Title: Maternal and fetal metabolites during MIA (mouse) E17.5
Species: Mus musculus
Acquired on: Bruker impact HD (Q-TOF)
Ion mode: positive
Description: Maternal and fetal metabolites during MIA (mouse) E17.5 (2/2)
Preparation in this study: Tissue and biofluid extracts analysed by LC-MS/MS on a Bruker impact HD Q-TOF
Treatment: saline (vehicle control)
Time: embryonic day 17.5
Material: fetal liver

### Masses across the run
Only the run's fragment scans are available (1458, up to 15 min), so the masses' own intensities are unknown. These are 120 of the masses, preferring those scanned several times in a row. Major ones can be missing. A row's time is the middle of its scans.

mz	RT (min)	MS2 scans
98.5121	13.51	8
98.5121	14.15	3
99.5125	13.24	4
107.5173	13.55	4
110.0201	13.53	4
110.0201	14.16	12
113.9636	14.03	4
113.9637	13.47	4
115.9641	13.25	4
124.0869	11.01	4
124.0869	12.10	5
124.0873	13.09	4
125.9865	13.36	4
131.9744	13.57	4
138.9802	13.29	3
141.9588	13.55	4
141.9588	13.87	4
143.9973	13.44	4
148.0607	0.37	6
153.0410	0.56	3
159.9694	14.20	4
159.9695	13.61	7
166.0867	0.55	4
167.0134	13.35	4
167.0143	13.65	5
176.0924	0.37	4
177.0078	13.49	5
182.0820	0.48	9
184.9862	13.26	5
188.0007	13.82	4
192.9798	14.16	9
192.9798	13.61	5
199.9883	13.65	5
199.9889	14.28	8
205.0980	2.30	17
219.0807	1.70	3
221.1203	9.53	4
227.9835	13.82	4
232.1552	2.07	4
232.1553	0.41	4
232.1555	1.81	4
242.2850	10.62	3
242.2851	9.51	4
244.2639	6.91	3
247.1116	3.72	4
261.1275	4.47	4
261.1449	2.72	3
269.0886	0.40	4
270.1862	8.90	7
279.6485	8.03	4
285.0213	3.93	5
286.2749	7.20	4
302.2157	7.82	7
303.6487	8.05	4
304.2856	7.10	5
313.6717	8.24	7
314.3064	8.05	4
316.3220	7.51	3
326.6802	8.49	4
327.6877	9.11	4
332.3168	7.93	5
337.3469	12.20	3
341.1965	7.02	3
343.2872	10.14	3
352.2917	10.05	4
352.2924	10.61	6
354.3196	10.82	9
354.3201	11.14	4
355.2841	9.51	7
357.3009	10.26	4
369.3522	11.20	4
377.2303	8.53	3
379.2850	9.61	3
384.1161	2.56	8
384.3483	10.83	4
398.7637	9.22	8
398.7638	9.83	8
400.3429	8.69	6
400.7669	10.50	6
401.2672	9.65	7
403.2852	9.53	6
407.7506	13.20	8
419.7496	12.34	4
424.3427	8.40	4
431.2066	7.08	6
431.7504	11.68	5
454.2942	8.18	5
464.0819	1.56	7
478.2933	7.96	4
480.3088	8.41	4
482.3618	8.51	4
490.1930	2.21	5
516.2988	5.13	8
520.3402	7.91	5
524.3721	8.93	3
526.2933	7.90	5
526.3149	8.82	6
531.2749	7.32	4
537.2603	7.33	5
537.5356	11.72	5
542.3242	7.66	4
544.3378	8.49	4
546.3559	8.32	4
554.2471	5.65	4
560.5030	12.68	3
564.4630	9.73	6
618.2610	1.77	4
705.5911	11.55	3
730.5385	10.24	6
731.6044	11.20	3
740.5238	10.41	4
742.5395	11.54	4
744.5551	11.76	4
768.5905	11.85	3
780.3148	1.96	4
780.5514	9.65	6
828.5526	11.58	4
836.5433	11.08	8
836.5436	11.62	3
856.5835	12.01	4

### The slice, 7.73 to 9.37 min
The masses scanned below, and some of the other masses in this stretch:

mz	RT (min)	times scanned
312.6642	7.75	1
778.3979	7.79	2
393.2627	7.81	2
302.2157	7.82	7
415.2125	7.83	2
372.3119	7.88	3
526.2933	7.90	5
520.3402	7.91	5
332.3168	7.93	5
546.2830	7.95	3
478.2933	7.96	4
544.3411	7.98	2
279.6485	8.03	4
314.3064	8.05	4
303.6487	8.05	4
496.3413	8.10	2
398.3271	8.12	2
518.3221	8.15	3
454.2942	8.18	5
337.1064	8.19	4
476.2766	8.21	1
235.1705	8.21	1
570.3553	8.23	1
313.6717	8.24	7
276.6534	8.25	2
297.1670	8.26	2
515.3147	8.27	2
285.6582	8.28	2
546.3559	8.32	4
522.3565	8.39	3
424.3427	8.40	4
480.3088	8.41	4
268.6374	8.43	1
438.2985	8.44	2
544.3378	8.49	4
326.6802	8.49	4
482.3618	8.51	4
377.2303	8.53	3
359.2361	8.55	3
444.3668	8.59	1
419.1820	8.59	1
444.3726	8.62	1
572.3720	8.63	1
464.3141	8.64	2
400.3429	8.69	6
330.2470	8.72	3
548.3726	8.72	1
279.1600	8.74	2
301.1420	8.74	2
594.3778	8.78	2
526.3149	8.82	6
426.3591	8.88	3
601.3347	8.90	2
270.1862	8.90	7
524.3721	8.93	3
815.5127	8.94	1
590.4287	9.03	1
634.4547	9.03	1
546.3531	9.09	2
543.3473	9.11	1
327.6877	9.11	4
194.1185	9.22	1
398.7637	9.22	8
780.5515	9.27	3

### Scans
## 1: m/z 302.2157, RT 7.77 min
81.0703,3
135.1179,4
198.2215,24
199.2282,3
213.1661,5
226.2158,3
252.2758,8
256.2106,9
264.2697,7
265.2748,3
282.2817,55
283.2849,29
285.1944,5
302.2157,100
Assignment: Ion formula probably C16H32NO2S+.

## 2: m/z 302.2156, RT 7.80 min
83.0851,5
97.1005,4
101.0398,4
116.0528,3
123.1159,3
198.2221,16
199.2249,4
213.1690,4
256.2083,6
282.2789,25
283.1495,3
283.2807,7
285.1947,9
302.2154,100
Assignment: Ion formula probably C16H32NO2S+.

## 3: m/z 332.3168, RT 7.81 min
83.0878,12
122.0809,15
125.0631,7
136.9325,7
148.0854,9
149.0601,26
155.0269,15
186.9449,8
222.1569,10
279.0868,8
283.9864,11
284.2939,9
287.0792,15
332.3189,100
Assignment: Ion formula probably C19H42NO3+. A better scan would help confirm this.

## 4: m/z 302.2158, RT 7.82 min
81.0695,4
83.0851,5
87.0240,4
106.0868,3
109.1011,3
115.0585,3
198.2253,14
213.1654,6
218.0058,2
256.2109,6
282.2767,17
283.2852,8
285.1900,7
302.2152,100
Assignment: Ion formula probably C16H32NO2S+.

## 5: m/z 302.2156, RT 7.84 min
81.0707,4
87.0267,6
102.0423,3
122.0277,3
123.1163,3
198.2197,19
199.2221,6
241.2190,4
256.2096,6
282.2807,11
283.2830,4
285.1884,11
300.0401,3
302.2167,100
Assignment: Ion formula probably C16H32NO2S+. A better scan would help confirm this.

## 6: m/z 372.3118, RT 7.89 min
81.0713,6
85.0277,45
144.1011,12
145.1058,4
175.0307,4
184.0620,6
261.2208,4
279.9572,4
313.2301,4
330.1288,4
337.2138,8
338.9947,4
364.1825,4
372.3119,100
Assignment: Composition C21H42NO4+; not identified further. (p = 0.97). Class: Fatty Acyls.
Peak formulas, by exact mass: 81.0713 = C6H9+; 85.0277 = C4H5O2+; 144.1011 = C7H14NO2+; 261.2208 = C18H29O+; 372.3119 = precursor

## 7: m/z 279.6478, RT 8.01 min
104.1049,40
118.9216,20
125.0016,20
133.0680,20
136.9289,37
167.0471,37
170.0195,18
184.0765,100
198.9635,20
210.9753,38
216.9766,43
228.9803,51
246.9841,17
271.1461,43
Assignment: Not annotated.

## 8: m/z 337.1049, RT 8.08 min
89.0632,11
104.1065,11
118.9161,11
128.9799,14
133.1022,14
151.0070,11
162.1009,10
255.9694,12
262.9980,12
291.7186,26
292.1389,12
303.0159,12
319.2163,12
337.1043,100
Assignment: By mass alone: 133.1022 C10H13+, 104.1065 C5H14NO+.

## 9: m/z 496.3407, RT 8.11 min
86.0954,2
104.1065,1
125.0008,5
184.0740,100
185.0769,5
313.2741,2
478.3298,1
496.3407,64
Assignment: Composition C24H51NO7P+; not identified further. (p = 0.99). Class: Glycerophospholipids.
Peak formulas, by exact mass: 125.0008 = C2H6O4P+; 184.0740 = C5H15NO4P+; 496.3407 = precursor

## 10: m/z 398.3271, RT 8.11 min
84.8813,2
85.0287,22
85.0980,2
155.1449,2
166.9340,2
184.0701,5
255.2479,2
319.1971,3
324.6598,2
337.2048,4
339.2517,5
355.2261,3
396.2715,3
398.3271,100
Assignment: Ion formula probably C23H44NO4+. (p = 0.80). Class: Fatty Acyls.
Peak formulas, by exact mass: 85.0287 = C4H5O2+; 339.2517 = C20H35O4+ (C3H9N lost); 398.3271 = precursor

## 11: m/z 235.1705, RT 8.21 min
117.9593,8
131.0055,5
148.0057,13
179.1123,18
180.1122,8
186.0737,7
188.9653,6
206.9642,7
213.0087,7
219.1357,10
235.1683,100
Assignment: Ion formula probably C15H23O2+. A better scan would help confirm this.

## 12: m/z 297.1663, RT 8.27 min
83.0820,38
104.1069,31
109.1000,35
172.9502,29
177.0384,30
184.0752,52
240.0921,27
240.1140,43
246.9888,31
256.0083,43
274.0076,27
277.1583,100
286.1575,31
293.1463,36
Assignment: By mass alone: 104.1069 C5H14NO+.

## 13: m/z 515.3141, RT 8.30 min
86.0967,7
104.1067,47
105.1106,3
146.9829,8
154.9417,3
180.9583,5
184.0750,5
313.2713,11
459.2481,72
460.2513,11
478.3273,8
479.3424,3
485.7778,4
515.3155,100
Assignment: By mass alone: 104.1067 C5H14NO+, 86.0967 C5H12N+.

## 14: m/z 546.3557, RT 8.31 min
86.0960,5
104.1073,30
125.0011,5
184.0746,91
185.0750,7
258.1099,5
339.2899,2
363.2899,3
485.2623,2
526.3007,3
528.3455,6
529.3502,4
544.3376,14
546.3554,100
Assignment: Fragments are those of a lysophosphatidylcholine. Mass fits LPC 20:3, C28H52NO7P, as [M+H]+.
Peak formulas, by exact mass: 86.0960 = C5H12N+; 104.1073 = C5H14NO+; 125.0011 = C2H6O4P+; 184.0746 = C5H15NO4P+; 258.1099 = C8H21NO6P+; 528.3455 = C28H51NO6P+ (H2O lost); 546.3554 = precursor

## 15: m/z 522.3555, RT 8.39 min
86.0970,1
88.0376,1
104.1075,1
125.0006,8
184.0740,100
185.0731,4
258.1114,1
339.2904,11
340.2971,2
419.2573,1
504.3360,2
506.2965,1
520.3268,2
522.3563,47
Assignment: Composition C26H53NO7P+; not identified further. (p = 1.00).
Peak formulas, by exact mass: 125.0006 = C2H6O4P+; 184.0740 = C5H15NO4P+; 339.2904 = C21H39O3+; 522.3563 = precursor

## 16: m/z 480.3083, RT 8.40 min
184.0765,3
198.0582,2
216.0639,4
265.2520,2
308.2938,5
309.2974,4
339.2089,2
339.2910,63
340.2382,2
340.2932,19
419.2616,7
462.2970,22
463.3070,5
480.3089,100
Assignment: Composition C23H47NO7P+; not identified further. (p = 1.00). Class: Glycerophospholipids.
Peak formulas, by exact mass: 184.0765 = C12H10NO+; 216.0639 = C5H15NO6P+; 308.2938 = C20H38NO+; 339.2910 = C21H39O3+; 462.2970 = C23H45NO6P+ (H2O lost); 480.3089 = precursor

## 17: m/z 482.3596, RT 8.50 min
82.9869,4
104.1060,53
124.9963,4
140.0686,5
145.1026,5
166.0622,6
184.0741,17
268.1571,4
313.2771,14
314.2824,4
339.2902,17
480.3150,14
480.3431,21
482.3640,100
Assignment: Composition C24H53NO6P+; not identified further. A better scan would help confirm this.

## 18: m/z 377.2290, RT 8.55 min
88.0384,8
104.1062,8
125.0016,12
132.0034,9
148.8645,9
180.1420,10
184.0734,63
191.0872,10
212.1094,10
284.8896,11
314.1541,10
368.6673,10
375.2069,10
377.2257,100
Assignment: By mass alone: 104.1062 C5H14NO+, 88.0384 C3H6NO2+.

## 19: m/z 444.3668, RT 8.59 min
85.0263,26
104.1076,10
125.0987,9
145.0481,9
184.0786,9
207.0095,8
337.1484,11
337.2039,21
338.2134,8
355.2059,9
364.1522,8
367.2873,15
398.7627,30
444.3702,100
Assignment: Ion formula probably C25H50NO5+. A better scan would help confirm this.

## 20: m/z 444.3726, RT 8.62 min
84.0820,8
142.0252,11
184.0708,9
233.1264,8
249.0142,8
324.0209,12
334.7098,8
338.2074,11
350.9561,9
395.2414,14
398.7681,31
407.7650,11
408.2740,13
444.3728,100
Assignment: By mass alone: 84.0820 C5H10N+.

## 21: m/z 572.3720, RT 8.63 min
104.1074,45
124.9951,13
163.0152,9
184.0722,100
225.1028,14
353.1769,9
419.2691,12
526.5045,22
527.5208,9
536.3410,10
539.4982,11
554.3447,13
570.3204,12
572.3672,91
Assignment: lysophosphatidylcholine; LPC 22:4; C30H54NO7P; [M+H]+. Double-bond position and branching are not determined.
Peak formulas, by exact mass: 104.1074 = C5H14NO+; 163.0152 = C5H8O4P+; 572.3672 = precursor

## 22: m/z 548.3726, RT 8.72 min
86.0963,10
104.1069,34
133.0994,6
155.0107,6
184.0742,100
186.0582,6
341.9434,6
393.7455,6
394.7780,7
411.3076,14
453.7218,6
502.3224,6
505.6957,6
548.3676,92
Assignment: Lipid: LPC 20:2 (C28H54NO7P, [M+H]+). The chain is known only by its carbons and double bonds.
Peak formulas, by exact mass: 86.0963 = C5H12N+; 104.1069 = C5H14NO+; 155.0107 = C3H8O5P+; 184.0742 = C5H15NO4P+; 548.3676 = precursor

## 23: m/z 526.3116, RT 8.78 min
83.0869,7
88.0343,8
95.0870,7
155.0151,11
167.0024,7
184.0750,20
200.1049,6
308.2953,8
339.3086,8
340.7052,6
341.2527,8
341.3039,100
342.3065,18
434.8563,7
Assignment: Likely the lipid LPS 18:0 (C24H48NO9P, [M+H]+). (p = 0.74).
Peak formulas, by exact mass: 83.0869 = C6H11+; 200.1049 = C6H19NO4P+; 308.2953 = C20H38NO+; 341.3039 = C21H41O3+

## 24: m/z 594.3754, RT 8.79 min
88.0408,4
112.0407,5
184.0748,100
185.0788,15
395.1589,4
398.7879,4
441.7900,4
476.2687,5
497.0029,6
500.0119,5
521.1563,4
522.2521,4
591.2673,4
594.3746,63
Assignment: Likely the lipid PC 21:1;O (C29H56NO9P, [M+H]+). (p = 0.74).
Peak formulas, by exact mass: 112.0407 = C5H6NO2+; 594.3746 = precursor

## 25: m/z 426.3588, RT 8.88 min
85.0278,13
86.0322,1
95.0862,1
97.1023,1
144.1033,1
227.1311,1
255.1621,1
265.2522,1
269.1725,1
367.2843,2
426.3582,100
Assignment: Composition C25H48NO4+; not identified further. (p = 1.00).
Peak formulas, by exact mass: 85.0278 = C4H5O2+; 95.0862 = C7H11+; 97.1023 = C7H13+; 144.1033 = C7H14NO2+; 265.2522 = C18H33O+; 367.2843 = C22H39O4+ (C3H9N lost); 426.3582 = precursor

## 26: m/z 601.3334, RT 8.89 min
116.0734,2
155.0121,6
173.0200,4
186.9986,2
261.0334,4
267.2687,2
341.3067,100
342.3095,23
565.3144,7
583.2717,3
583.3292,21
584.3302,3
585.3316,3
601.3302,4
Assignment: Lipid LPI 18:0 (C27H53O12P, [M+H]+); chains and positions are not fixed. (p = 0.91).
Peak formulas, by exact mass: 341.3067 = C21H41O3+; 565.3144 = C27H50O10P+ (2 H2O lost); 583.3292 = C27H52O11P+ (H2O lost); 601.3302 = precursor

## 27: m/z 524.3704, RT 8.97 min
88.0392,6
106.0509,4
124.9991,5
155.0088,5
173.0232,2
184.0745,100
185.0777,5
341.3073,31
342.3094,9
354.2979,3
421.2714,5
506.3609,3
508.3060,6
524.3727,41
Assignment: Composition C26H55NO7P+; not identified further. (p = 1.00). Class: Glycerophospholipids.
Peak formulas, by exact mass: 88.0392 = C3H6NO2+; 124.9991 = C2H6O4P+; 184.0745 = C5H15NO4P+; 341.3073 = C21H41O3+; 421.2714 = C21H42O6P+; 524.3727 = precursor

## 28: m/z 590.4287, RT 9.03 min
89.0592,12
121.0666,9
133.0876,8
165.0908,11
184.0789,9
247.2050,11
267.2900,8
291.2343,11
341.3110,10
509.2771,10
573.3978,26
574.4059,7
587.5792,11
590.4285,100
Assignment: Ion formula probably C31H60NO9+.

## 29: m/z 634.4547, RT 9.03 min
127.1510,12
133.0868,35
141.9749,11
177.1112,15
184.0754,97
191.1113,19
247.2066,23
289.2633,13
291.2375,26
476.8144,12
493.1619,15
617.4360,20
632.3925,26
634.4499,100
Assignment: By mass alone: 133.0868 C6H13O3+.

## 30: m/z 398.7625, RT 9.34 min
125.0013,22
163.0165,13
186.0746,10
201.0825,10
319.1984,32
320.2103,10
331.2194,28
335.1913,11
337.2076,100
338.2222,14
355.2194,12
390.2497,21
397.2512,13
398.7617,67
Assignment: No annotation.

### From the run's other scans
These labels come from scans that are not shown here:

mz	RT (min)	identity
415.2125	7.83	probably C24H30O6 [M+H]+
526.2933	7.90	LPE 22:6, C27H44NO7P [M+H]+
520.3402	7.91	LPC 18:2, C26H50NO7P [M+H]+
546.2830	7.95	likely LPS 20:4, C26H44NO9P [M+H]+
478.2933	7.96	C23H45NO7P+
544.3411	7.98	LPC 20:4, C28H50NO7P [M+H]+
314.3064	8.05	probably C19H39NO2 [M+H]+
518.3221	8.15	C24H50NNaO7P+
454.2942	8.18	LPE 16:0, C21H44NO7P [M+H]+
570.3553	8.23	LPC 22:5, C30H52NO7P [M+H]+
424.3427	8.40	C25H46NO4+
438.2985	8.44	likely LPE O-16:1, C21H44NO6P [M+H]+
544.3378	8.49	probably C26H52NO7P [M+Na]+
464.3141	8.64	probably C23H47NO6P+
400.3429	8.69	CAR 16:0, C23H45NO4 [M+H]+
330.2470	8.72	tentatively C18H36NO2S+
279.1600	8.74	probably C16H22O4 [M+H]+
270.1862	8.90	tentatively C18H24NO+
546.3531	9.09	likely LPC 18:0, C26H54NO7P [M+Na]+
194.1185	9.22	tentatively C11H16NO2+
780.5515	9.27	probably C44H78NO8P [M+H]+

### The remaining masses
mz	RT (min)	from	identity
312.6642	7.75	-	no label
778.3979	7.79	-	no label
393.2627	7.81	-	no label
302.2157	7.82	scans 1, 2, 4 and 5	tentatively C16H32NO2S+
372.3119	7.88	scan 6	C21H42NO4+
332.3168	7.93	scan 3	tentatively C19H42NO3+
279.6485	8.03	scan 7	no label
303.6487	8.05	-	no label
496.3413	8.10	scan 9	C24H51NO7P+
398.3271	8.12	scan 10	tentatively C23H44NO4+
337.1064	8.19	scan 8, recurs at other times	no label (perhaps background, or a peak's tail)
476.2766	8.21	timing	probably [M+Na]+ of the molecule that gives 454.2942 (LPE 16:0)
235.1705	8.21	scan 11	tentatively C15H23O2+
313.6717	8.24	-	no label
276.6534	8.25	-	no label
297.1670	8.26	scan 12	no label
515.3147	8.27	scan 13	no label
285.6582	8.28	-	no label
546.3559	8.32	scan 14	LPC 20:3, C28H52NO7P [M+H]+
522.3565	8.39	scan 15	C26H53NO7P+
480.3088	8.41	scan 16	C23H47NO7P+
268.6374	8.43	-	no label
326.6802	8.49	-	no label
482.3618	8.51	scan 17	probably C24H53NO6P+
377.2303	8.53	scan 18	no label
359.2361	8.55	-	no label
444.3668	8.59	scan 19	tentatively C25H50NO5+
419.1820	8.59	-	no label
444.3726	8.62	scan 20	no label
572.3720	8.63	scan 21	LPC 22:4, C30H54NO7P [M+H]+
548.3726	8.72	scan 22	LPC 20:2, C28H54NO7P [M+H]+
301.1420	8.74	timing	probably [M+Na]+ of the molecule that gives 279.1600 (C16H22O4)
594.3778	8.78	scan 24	likely PC 21:1;O, C29H56NO9P [M+H]+
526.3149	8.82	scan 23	likely LPS 18:0, C24H48NO9P [M+H]+
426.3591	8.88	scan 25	C25H48NO4+
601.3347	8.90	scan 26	LPI 18:0, C27H53O12P [M+H]+
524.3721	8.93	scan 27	C26H55NO7P+
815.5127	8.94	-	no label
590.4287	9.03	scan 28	tentatively C31H60NO9+
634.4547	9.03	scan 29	no label
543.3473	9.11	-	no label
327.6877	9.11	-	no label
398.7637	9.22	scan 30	no label

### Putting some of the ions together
- At 8.18 min, 2 masses probably come from one molecule, LPE 16:0 (C21H44NO7P): 454.2942 [M+H]+ and 476.2766 [M+Na]+.
- At 8.74 min, 2 masses probably come from one molecule, C16H22O4: 279.1600 [M+H]+ and 301.1420 [M+Na]+.